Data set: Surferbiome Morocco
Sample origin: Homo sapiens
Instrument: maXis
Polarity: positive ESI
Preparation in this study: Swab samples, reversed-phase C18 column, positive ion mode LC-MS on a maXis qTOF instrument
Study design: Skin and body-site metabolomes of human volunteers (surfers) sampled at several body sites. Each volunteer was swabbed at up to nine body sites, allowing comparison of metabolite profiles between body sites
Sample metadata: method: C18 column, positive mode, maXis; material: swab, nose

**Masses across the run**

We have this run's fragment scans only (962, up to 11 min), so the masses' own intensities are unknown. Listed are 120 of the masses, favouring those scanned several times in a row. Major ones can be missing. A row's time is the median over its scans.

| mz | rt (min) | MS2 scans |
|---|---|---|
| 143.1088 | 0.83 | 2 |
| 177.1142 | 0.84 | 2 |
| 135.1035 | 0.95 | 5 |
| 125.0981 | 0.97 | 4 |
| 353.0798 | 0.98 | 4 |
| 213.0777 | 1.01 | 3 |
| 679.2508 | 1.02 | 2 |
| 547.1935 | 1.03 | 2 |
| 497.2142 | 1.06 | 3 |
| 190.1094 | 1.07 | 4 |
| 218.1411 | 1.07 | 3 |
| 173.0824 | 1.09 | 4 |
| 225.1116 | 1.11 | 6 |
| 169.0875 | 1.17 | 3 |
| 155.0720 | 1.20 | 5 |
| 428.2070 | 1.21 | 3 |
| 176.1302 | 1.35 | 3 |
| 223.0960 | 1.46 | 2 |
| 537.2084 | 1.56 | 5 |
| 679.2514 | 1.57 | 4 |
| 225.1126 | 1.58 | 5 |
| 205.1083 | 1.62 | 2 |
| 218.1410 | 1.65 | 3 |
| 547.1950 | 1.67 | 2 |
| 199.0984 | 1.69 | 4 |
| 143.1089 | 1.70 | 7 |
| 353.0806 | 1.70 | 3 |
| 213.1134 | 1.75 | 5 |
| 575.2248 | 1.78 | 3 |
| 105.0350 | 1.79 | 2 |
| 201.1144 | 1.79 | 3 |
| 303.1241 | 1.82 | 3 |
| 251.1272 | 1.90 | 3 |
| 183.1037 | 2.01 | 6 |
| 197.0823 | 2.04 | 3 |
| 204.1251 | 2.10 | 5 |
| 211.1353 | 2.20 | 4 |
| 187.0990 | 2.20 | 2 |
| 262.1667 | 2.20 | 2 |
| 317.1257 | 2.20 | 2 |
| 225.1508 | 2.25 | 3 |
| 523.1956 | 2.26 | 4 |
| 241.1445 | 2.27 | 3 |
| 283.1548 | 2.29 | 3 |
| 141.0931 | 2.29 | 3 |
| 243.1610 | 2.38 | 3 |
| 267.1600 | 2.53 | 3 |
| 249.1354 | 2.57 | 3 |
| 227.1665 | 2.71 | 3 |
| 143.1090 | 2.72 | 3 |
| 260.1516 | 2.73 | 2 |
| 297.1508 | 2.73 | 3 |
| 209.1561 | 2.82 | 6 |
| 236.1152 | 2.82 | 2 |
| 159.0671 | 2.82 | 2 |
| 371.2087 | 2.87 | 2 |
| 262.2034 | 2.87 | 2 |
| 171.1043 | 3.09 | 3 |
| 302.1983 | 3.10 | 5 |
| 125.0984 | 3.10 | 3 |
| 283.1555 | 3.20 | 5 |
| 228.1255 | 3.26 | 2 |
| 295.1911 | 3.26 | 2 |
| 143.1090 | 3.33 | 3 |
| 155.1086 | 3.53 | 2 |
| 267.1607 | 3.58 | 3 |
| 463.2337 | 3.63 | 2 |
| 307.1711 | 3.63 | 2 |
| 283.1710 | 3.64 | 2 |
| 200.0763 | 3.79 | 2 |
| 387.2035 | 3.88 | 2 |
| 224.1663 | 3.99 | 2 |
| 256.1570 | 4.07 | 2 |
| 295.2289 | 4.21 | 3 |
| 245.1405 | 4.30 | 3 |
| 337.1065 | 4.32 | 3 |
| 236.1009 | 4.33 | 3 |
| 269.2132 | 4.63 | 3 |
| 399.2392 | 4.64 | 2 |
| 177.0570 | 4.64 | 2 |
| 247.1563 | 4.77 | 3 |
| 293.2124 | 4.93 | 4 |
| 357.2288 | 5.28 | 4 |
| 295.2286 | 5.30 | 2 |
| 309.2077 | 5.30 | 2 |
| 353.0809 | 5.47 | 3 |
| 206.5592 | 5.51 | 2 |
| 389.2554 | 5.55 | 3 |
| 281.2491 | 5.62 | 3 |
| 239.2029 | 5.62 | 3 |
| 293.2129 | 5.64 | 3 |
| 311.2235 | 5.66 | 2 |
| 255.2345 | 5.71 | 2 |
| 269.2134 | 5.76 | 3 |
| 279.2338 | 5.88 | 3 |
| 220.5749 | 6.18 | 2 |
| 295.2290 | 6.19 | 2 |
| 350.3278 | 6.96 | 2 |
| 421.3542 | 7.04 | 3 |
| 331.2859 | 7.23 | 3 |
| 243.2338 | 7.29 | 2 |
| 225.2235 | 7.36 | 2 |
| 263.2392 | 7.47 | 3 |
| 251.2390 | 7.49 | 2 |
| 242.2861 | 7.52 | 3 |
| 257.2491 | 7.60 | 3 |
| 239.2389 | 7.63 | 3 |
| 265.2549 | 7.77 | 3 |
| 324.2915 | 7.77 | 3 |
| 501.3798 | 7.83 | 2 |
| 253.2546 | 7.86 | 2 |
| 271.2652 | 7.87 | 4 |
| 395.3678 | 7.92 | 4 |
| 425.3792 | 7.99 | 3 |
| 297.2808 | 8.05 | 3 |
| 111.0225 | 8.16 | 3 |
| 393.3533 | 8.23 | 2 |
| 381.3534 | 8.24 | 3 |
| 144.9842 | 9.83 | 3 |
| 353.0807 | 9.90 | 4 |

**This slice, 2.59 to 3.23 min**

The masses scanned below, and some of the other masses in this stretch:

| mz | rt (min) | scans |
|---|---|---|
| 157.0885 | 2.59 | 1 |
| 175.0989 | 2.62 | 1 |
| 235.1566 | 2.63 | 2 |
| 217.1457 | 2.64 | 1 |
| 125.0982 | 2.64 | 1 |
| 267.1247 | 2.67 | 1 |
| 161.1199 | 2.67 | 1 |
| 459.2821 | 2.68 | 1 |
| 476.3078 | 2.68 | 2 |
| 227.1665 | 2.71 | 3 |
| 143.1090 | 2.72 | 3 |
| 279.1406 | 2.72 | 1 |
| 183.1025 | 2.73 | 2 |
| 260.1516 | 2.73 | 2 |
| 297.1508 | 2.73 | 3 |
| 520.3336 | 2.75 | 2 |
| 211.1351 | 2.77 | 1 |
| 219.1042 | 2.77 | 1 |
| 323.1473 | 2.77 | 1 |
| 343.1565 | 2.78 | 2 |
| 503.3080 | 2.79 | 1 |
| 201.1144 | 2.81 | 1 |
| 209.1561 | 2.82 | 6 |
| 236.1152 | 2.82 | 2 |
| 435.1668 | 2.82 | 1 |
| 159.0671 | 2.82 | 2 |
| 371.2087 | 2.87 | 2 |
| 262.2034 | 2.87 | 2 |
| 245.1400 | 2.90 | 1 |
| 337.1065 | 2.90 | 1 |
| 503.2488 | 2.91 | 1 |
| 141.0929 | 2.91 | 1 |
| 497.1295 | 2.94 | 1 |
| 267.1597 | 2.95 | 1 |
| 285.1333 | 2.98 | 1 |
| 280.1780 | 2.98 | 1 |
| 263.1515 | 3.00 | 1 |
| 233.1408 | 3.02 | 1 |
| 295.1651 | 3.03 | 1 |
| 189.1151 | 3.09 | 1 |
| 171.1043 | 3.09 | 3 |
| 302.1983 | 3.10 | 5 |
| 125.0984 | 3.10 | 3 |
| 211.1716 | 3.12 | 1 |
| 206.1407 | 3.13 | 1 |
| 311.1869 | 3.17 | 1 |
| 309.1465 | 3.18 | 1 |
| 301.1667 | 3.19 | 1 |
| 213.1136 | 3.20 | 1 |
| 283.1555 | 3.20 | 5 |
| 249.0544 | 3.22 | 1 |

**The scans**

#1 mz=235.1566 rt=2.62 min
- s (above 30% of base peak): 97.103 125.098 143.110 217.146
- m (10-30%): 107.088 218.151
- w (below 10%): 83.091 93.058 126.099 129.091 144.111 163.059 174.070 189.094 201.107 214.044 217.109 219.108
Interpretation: Tentatively the lipid MG 8:0;O (C11H22O5, [M+H]+). (p = 0.78).
Annotated peaks: m/z 97.103 C7H13+ loss of C4H10O5 | m/z 107.088 C8H11+ | m/z 125.098 C8H13O+ | m/z 129.091 C7H13O2+ loss of C4H10O3 | m/z 143.110 C8H15O2+ loss of C3H8O3 | m/z 217.146 C11H21O4+ loss of H2O

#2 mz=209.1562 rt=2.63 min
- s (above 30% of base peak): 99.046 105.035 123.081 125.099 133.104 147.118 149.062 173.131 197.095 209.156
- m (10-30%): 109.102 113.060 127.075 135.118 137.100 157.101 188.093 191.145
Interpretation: Best ion formula, uncertain: C13H21O2+.

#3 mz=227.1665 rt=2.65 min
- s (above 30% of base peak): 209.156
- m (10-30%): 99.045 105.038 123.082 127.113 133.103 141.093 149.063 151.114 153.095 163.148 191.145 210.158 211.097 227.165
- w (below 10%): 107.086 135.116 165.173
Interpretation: Best ion formula, uncertain: C13H23O3+. (p = 0.80).
Annotated peaks: m/z 99.045 C5H7O2+ loss of C8H16O | m/z 107.086 C8H11+ loss of C5H12O3 | m/z 123.082 C8H11O+ loss of C5H12O2 | m/z 127.113 C8H15O+ loss of C5H8O2 | m/z 133.103 C10H13+ | m/z 141.093 C8H13O2+ loss of C5H10O | m/z 151.114 C10H15O+ loss of C3H8O2 | m/z 191.145 C13H19O+ loss of 2 H2O | m/z 209.156 C13H21O2+ loss of H2O | m/z 227.165 C13H23O3+ precursor

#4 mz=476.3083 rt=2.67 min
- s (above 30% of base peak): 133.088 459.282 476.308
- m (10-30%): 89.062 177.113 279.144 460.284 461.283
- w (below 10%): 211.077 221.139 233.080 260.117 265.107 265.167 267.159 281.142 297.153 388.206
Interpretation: C20H42O11, seen as [M+NH4]+; assigned to decaethylene glycol, OCCOCCOCCOCCOCCOCCOCCOCCOCCOCCO. (p = 0.97).
Annotated peaks: m/z 89.062 C4H9O2+ (*CCOCCO) | m/z 133.088 C6H13O3+ (*CCOCCOCCO) | m/z 177.113 C8H17O4+ (*CCOCCOCCOCCO) | m/z 211.077 C14H11O2+ | m/z 221.139 C10H21O5+ (*CCOCCOCCOCCOCCO) | m/z 260.117 C11H18NO6+ | m/z 459.282 C20H43O11+ loss of NH3 | m/z 476.308 C20H46NO11+ precursor
Chance of each structure for C20H42O11 [M+NH4]+: decaethylene glycol, OCCOCCOCCOCCOCCOCCOCCOCCOCCOCCO 0.97 | not listed 0.03

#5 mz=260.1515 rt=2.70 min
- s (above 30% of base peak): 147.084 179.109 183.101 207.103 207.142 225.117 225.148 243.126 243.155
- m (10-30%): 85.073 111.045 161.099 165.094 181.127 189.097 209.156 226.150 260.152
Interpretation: Best ion formula, uncertain: C12H22NO5+.

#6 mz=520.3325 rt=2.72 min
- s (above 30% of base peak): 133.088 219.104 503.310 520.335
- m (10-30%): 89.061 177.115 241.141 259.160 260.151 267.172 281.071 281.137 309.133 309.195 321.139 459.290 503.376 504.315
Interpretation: Best ion formula, uncertain: C22H50NO12+. This scan alone may not settle the call. (p = 0.72).
Annotated peaks: m/z 89.061 C4H9O2+ | m/z 133.088 C6H13O3+ | m/z 177.115 C8H17O4+ | m/z 219.104 C13H15O3+ | m/z 260.151 C12H22NO5+ | m/z 503.310 C22H47O12+ loss of NH3 | m/z 520.335 C22H50NO12+ precursor

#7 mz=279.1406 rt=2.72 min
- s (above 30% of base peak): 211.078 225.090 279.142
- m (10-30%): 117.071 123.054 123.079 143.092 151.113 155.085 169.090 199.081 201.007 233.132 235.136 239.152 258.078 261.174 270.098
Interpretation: Best ion formula, uncertain: C19H19O2+. This scan alone may not settle the call.

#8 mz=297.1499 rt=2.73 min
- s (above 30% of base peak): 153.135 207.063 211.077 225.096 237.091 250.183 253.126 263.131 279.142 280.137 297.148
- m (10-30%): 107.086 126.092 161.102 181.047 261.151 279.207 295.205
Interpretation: Best ion formula, uncertain: C19H21O3+.

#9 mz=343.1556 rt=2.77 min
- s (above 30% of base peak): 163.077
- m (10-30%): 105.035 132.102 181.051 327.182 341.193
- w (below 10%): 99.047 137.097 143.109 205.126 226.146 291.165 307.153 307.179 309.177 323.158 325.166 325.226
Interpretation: Likely Di(propylene glycol) dibenzoate, CC(COCC(C)OC(=O)c1ccccc1)OC(=O)c1ccccc1 or a close isomer (C20H22O5, [M+H]+). (p = 0.74).
Annotated peaks: m/z 105.035 C7H5O+ | m/z 137.097 C9H13O+ | m/z 143.109 C8H15O2+ | m/z 163.077 C10H11O2+ loss of C10H12O3 | m/z 181.051 C9H9O4+ loss of C11H14O | m/z 205.126 C13H17O2+ loss of C7H6O3
Chance of each structure for C20H22O5 [M+H]+: Di(propylene glycol) dibenzoate, CC(COCC(C)OC(=O)c1ccccc1)OC(=O)c1ccccc1 0.43 | not listed 0.57

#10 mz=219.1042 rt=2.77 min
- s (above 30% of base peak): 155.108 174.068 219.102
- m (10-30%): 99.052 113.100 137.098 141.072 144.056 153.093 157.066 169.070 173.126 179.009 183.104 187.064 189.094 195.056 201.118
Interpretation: Composition C13H15O3+; not identified further. This scan alone may not settle the call.

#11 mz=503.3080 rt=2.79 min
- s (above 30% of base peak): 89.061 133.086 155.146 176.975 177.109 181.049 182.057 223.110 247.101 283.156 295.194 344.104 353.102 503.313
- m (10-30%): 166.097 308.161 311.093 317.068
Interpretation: Composition C22H47O12+; not identified further. This scan alone may not settle the call. Some main peaks are unassigned, so the spectrum may be mixed.

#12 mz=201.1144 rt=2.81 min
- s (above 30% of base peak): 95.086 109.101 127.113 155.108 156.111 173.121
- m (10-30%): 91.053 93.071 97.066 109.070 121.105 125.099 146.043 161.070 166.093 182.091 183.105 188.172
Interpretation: Mass differences fit H2O to 183.105, CO to 173.121, CH2O2 to 155.108, C2H2O3 to 127.113. Low-mass fragments fit 93.071 C7H9+. No formula scored well. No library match.

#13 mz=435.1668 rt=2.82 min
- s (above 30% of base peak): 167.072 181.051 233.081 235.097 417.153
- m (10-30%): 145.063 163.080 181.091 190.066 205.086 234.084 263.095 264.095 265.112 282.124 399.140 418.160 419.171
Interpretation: No formula scored well. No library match.

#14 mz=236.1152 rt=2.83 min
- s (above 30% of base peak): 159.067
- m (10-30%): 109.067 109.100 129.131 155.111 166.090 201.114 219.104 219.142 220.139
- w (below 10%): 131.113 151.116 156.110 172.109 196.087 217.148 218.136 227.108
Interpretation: Low-mass fragments fit 109.067 C7H9O+. No formula scored well. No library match.

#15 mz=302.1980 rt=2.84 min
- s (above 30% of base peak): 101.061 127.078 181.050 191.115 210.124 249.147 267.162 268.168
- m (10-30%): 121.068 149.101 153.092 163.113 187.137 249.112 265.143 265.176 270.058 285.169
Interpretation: Best ion formula, uncertain: C15H28NO5+. This scan alone may not settle the call.

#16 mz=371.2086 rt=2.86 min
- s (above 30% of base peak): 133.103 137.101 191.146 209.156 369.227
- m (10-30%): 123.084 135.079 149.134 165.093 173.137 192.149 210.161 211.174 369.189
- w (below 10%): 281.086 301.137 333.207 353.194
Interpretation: Best ion formula, uncertain: C19H31O7+. (p = 0.80).
Annotated peaks: m/z 133.103 C10H13+ | m/z 149.134 C11H17+ | m/z 165.093 C10H13O2+ | m/z 191.146 C13H19O+ loss of C6H12O6 | m/z 209.156 C13H21O2+ loss of C6H10O5

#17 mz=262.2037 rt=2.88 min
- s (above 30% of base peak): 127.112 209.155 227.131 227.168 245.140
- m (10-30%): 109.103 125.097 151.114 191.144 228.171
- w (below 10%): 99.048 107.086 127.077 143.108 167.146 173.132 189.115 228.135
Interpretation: C13H28NO4+; most likely C13H24O4 as [M+NH4]+. No structure assigned. (p = 0.95).
Annotated peaks: m/z 107.086 C8H11+ | m/z 109.103 C8H13+ | m/z 125.097 C8H13O+ | m/z 127.077 C7H11O2+ | m/z 127.112 C8H15O+ loss of C5H13NO3 | m/z 143.108 C8H15O2+ loss of C5H13NO2 | m/z 151.114 C10H15O+ | m/z 167.146 C11H19O+ | m/z 189.115 C9H17O4+ loss of C4H11N | m/z 191.144 C13H19O+ | m/z 209.155 C13H21O2+ loss of 2 H2O + NH3 | m/z 227.168 C13H23O3+ loss of H2O + NH3

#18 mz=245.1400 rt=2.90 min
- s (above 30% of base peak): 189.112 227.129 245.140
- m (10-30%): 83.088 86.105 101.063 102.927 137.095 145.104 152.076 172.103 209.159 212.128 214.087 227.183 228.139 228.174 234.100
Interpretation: Best ion formula, uncertain: C12H21O5+. This scan alone may not settle the call. Some main peaks are unassigned, so the spectrum may be mixed.

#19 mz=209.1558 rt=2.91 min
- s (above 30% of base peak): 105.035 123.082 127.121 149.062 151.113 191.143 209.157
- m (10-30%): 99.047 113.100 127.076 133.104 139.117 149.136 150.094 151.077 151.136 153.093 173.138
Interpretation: Best ion formula, uncertain: C13H21O2+. Some main peaks are unassigned, so the spectrum may be mixed.

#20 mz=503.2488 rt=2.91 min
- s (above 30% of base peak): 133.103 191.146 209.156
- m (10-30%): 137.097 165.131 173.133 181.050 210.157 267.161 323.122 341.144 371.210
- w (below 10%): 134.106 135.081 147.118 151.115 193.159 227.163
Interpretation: C24H39O11+; most likely C24H38O11 as [M+H]+. No structure assigned. (p = 0.78).
Annotated peaks: m/z 133.103 C10H13+ | m/z 135.081 C9H11O+ | m/z 137.097 C9H13O+ | m/z 147.118 C11H15+ | m/z 151.115 C10H15O+ | m/z 165.131 C11H17O+ | m/z 173.133 C13H17+ | m/z 181.050 C9H9O4+ | m/z 191.146 C13H19O+ | m/z 193.159 C13H21O+ | m/z 209.156 C13H21O2+ | m/z 267.161 C15H23O4+ | m/z 341.144 C13H25O10+ loss of C11H14O | m/z 371.210 C19H31O7+ loss of C5H8O4
Chance of each structure for C24H38O11 [M+H]+: CC1=CC(=O)CC(C)(C)C1C=CC(C)OC1OC(CO)C(O)C(O)C1OC1OCC(O)(CO)C1O 0.09 | Eriojaposide A, CC1=CC(=O)CC(C)(C)C1C=CC(C)OC1OC(COC2OCC(O)C(O)C2O)C(O)C(O)C1O 0.08 | CC1=CC(=O)CC(C)(C)C1C=CC(C)OC1OC(COC2OC(CO)C(O)C2O)C(O)C(O)C1O 0.03 | not listed 0.80

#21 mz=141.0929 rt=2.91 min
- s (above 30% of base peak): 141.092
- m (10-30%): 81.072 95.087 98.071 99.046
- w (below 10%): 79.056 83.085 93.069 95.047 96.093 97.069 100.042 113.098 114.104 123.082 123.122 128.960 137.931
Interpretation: Best ion formula, uncertain: C8H13O2+. (p = 0.76).
Annotated peaks: m/z 79.056 C6H7+ loss of C2H6O2 | m/z 81.072 C6H9+ loss of C2H4O2 | m/z 83.085 C6H11+ loss of C2H2O2 | m/z 93.069 C7H9+ loss of CH4O2 | m/z 95.087 C7H11+ loss of CH2O2 | m/z 99.046 C5H7O2+ loss of C3H6 | m/z 113.098 C7H13O+ loss of CO | m/z 123.082 C8H11O+ loss of H2O | m/z 141.092 C8H13O2+ precursor
Chance of each structure for C8H12O2 [M+H]+: 2,2-dimethyl-5-oxaspiro[2.4]heptan-4-one, CC1(C)CC12CCOC2=O 0.04 | 2,2,4,4-Tetramethylcyclobutanedione, CC1(C)C(=O)C(C)(C)C1=O 0.04 | Vinylcyclohexene dioxide, C1CC2OC2CC1C1CO1 0.04 | 3-ethyl-2-hydroxy-4-methylcyclopent-2-en-1-one, CCC1=C(O)C(=O)CC1C 0.03 | not listed 0.85

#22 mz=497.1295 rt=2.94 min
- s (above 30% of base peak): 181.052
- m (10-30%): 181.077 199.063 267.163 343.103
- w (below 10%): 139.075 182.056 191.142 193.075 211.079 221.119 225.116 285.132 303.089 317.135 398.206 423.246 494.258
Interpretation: Tentatively COc1cc(C(=O)OCC2OC(Oc3cc(C(=O)O)ccc3O)C(O)C(O)C2O)cc(OC)c1O or a related isomer (C22H24O13, [M+H]+). This scan alone may not settle the call. (p = 0.52).
Annotated peaks: m/z 181.052 C9H9O4+ | m/z 199.063 C9H11O5+ | m/z 211.079 C14H11O2+ | m/z 221.119 C13H17O3+ | m/z 225.116 C12H17O4+ | m/z 303.089 C16H15O6+ loss of C6H10O7 | m/z 343.103 C15H19O9+ loss of C7H6O4

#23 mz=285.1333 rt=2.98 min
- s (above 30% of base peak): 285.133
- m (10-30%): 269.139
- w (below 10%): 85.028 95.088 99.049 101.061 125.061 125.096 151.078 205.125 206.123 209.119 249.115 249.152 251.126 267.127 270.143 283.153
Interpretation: Composition C12H22NaO6+; not identified further. This ion alone may not settle the call.

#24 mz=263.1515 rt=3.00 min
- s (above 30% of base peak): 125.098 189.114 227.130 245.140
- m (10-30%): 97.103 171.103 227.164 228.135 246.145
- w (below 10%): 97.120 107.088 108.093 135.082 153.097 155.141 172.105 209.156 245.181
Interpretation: C12H23O6+; most likely C12H22O6 as [M+H]+. No structure assigned. (p = 0.71).
Annotated peaks: m/z 97.103 C7H13+ loss of C5H10O6 | m/z 107.088 C8H11+ | m/z 125.098 C8H13O+ loss of C4H10O5 | m/z 171.103 C9H15O3+ loss of C3H8O3 | m/z 189.114 C9H17O4+ loss of C3H6O2 | m/z 227.130 C12H19O4+ loss of 2 H2O | m/z 245.140 C12H21O5+ loss of H2O

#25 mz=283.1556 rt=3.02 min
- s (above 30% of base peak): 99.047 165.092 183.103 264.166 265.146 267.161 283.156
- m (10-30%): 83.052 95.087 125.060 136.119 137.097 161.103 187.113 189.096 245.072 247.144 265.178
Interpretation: Composition C15H23O5+; not identified further. (p = 0.91).
Annotated peaks: m/z 95.087 C7H11+ loss of C8H12O5 | m/z 99.047 C5H7O2+ loss of C10H16O3 | m/z 125.060 C7H9O2+ loss of C8H14O3 | m/z 137.097 C9H13O+ loss of C6H10O4 | m/z 165.092 C10H13O2+ loss of C5H10O3 | m/z 183.103 C10H15O3+ loss of C5H8O2 | m/z 187.113 C13H15O+ | m/z 265.146 C15H21O4+ loss of H2O | m/z 283.156 C15H23O5+ precursor

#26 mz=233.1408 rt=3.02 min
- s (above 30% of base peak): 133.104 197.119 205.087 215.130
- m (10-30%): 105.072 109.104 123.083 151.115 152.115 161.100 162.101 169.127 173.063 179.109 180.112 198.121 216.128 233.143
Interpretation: Best ion formula, uncertain: C11H21O5+. Some main peaks are unassigned, so the spectrum may be mixed.

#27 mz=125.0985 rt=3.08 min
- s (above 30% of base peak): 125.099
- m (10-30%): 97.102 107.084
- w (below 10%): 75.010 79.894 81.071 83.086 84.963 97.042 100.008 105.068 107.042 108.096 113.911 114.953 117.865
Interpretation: Low-mass fragments fit 97.102 C7H13+, 83.086 C6H11+, 81.071 C6H9+. No formula scored well. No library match.

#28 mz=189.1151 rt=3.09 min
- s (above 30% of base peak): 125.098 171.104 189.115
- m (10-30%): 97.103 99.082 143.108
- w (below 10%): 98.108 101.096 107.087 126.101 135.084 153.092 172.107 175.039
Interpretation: [M+H]+ of C9H16O4; best candidate, uncertain: Azelaic acid, O=C(O)CCCCCCCC(=O)O. (p = 0.69).
Annotated peaks: m/z 97.103 C7H13+ loss of C2H4O4 | m/z 99.082 C6H11O+ loss of C3H6O3 | m/z 107.087 C8H11+ | m/z 125.098 C8H13O+ loss of CH2O2 + H2O | m/z 143.108 C8H15O2+ loss of CH2O2 | m/z 153.092 C9H13O2+ loss of 2 H2O | m/z 171.104 C9H15O3+ loss of H2O | m/z 189.115 C9H17O4+ precursor
Chance of each structure for C9H16O4 [M+H]+: Azelaic acid, O=C(O)CCCCCCCC(=O)O 0.69 | not listed 0.31

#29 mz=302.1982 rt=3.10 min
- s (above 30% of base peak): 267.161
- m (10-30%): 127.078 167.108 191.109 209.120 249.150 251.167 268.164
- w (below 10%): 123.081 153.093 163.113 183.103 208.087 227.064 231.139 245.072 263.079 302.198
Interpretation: C15H28NO5+; most likely C15H24O5 as [M+NH4]+. No structure assigned. (p = 0.93).
Annotated peaks: m/z 123.081 C8H11O+ loss of C7H17NO4 | m/z 153.093 C9H13O2+ loss of C6H15NO3 | m/z 163.113 C11H15O+ | m/z 167.108 C10H15O2+ loss of C5H13NO3 | m/z 183.103 C10H15O3+ loss of C5H13NO2 | m/z 191.109 C12H15O2+ | m/z 209.120 C12H17O3+ | m/z 231.139 C15H19O2+ | m/z 249.150 C15H21O3+ loss of 2 H2O + NH3 | m/z 267.161 C15H23O4+ loss of H2O + NH3 | m/z 302.198 C15H28NO5+ precursor

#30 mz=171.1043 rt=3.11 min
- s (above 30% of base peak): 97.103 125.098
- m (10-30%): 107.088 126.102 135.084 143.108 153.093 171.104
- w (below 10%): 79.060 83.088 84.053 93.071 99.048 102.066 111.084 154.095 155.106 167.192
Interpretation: Comes out with scan 28, and together they fit one molecule, C9H16O4, as [M+H]+ there and [M+H-H2O]+ here. So this ion is probably C9H15O3+.
Annotated peaks: m/z 83.088 C6H11+ loss of C3H4O3 | m/z 93.071 C7H9+ loss of C2H6O3 | m/z 97.103 C7H13+ loss of C2H2O3 | m/z 107.088 C8H11+ loss of CH2O2 + H2O | m/z 125.098 C8H13O+ loss of CH2O2 | m/z 143.108 C8H15O2+ loss of CO | m/z 153.093 C9H13O2+ loss of H2O | m/z 171.104 C9H15O3+ precursor
Chance of each structure for C9H14O3 [M+H]+: 3-butyl-3-methyloxolane-2,5-dione, CCCCC1(C)CC(=O)OC1=O 0.05 | 3,3,4,4-tetramethyloxane-2,6-dione, CC1(C)CC(=O)OC(=O)C1(C)C 0.05 | 3-methyl-3-propyloxane-2,6-dione, CCCC1(C)CCC(=O)OC1=O 0.03 | not listed 0.87

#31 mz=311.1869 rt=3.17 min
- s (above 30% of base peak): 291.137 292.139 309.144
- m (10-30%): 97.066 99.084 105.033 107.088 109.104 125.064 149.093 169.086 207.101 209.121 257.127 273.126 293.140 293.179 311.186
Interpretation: Best ion formula, uncertain: C17H27O5+. The call may need more than this one scan. Some main peaks are unassigned, so the spectrum may be mixed.

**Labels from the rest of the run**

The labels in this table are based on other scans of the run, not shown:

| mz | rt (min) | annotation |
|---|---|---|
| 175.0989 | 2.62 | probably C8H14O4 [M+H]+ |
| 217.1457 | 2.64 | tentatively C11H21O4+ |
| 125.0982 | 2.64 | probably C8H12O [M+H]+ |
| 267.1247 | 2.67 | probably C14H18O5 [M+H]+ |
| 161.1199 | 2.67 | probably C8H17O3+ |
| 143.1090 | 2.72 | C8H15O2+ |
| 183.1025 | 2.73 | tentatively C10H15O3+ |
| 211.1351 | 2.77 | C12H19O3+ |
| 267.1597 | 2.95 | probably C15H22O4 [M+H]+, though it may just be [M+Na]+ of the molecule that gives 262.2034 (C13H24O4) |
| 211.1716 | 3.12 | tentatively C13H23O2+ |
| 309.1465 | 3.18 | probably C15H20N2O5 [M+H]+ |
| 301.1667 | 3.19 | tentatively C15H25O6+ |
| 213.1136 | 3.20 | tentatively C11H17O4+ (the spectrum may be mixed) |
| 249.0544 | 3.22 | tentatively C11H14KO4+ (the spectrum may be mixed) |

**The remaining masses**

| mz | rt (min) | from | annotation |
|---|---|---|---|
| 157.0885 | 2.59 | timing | probably [M+H-H2O]+ of the molecule that gives 175.0989 (C8H14O4) |
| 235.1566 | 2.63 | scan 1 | tentatively MG 8:0;O, C11H22O5 [M+H]+ |
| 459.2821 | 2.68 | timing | probably [M+H]+ of the molecule that gives 476.3078 (decaethylene glycol), usually a lab contaminant |
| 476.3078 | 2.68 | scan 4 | decaethylene glycol, C20H42O11 [M+NH4]+, usually a lab contaminant |
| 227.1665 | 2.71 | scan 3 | tentatively C13H23O3+ |
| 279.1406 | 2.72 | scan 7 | tentatively C19H19O2+ |
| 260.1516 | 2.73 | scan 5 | tentatively C12H22NO5+ |
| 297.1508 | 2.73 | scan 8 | tentatively C19H21O3+ |
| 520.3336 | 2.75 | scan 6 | tentatively C22H50NO12+ |
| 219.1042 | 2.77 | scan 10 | probably C13H15O3+ |
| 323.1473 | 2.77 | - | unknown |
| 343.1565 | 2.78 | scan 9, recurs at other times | likely Di(propylene glycol) dibenzoate or an isomer, C20H22O5 [M+H]+, usually a lab contaminant (perhaps background, or a peak's tail) |
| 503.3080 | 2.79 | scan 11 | probably C22H47O12+ (the spectrum may be mixed) |
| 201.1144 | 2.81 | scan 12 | unknown |
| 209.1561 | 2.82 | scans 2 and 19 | tentatively C13H21O2+ |
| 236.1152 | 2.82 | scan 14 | unknown |
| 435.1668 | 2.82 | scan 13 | unknown |
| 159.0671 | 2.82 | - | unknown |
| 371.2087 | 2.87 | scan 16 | tentatively C19H31O7+ |
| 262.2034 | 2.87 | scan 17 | probably C13H24O4 [M+NH4]+ |
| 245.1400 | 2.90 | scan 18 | tentatively C12H21O5+ (the spectrum may be mixed) |
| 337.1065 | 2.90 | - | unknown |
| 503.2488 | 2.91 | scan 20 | probably C24H38O11 [M+H]+ |
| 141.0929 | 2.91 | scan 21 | tentatively C8H13O2+ |
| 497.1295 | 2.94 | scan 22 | tentatively COc1cc(C(=O)OCC2OC(Oc3cc(C(=O)O)ccc3O)C(O)C(O)C2O)cc(OC)c1O or an isomer, C22H24O13 [M+H]+ |
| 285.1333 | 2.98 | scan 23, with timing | probably [M+Na]+ of the molecule that gives 263.1515 (C12H22O6) |
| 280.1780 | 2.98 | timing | probably [M+NH4]+ of the molecule that gives 263.1515 (C12H22O6) |
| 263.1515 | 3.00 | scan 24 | probably C12H22O6 [M+H]+ |
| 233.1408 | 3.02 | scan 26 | tentatively C11H21O5+ (the spectrum may be mixed) |
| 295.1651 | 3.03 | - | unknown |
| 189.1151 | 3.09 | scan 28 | tentatively Azelaic acid, C9H16O4 [M+H]+ |
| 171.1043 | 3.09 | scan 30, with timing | probably [M+H-H2O]+ of the molecule that gives 189.1151 (tentatively Azelaic acid) |
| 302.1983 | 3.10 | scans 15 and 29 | probably C15H24O5 [M+NH4]+ |
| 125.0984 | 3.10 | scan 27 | unknown |
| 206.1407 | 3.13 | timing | probably [M+NH4]+ of the molecule that gives 189.1151 (tentatively Azelaic acid) |
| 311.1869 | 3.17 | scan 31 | tentatively C17H27O5+ (the spectrum may be mixed) |
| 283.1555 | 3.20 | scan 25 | C15H23O5+ |

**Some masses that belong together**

- At 2.62 min, 2 masses probably come from one molecule, C8H14O4: 175.0989 [M+H]+ and 157.0885 [M+H-H2O]+.
- At 2.68 min, 2 masses probably come from one molecule, decaethylene glycol (C20H42O11), usually a lab contaminant: 476.3078 [M+NH4]+ and 459.2821 [M+H]+.
- At 3.00 min, 3 masses probably come from one molecule, C12H22O6: 263.1515 [M+H]+, 285.1333 [M+Na]+ and 280.1780 [M+NH4]+.
- At 3.09 min, 3 masses probably come from one molecule, tentatively Azelaic acid (C9H16O4): 189.1151 [M+H]+, 206.1407 [M+NH4]+ and 171.1043 [M+H-H2O]+.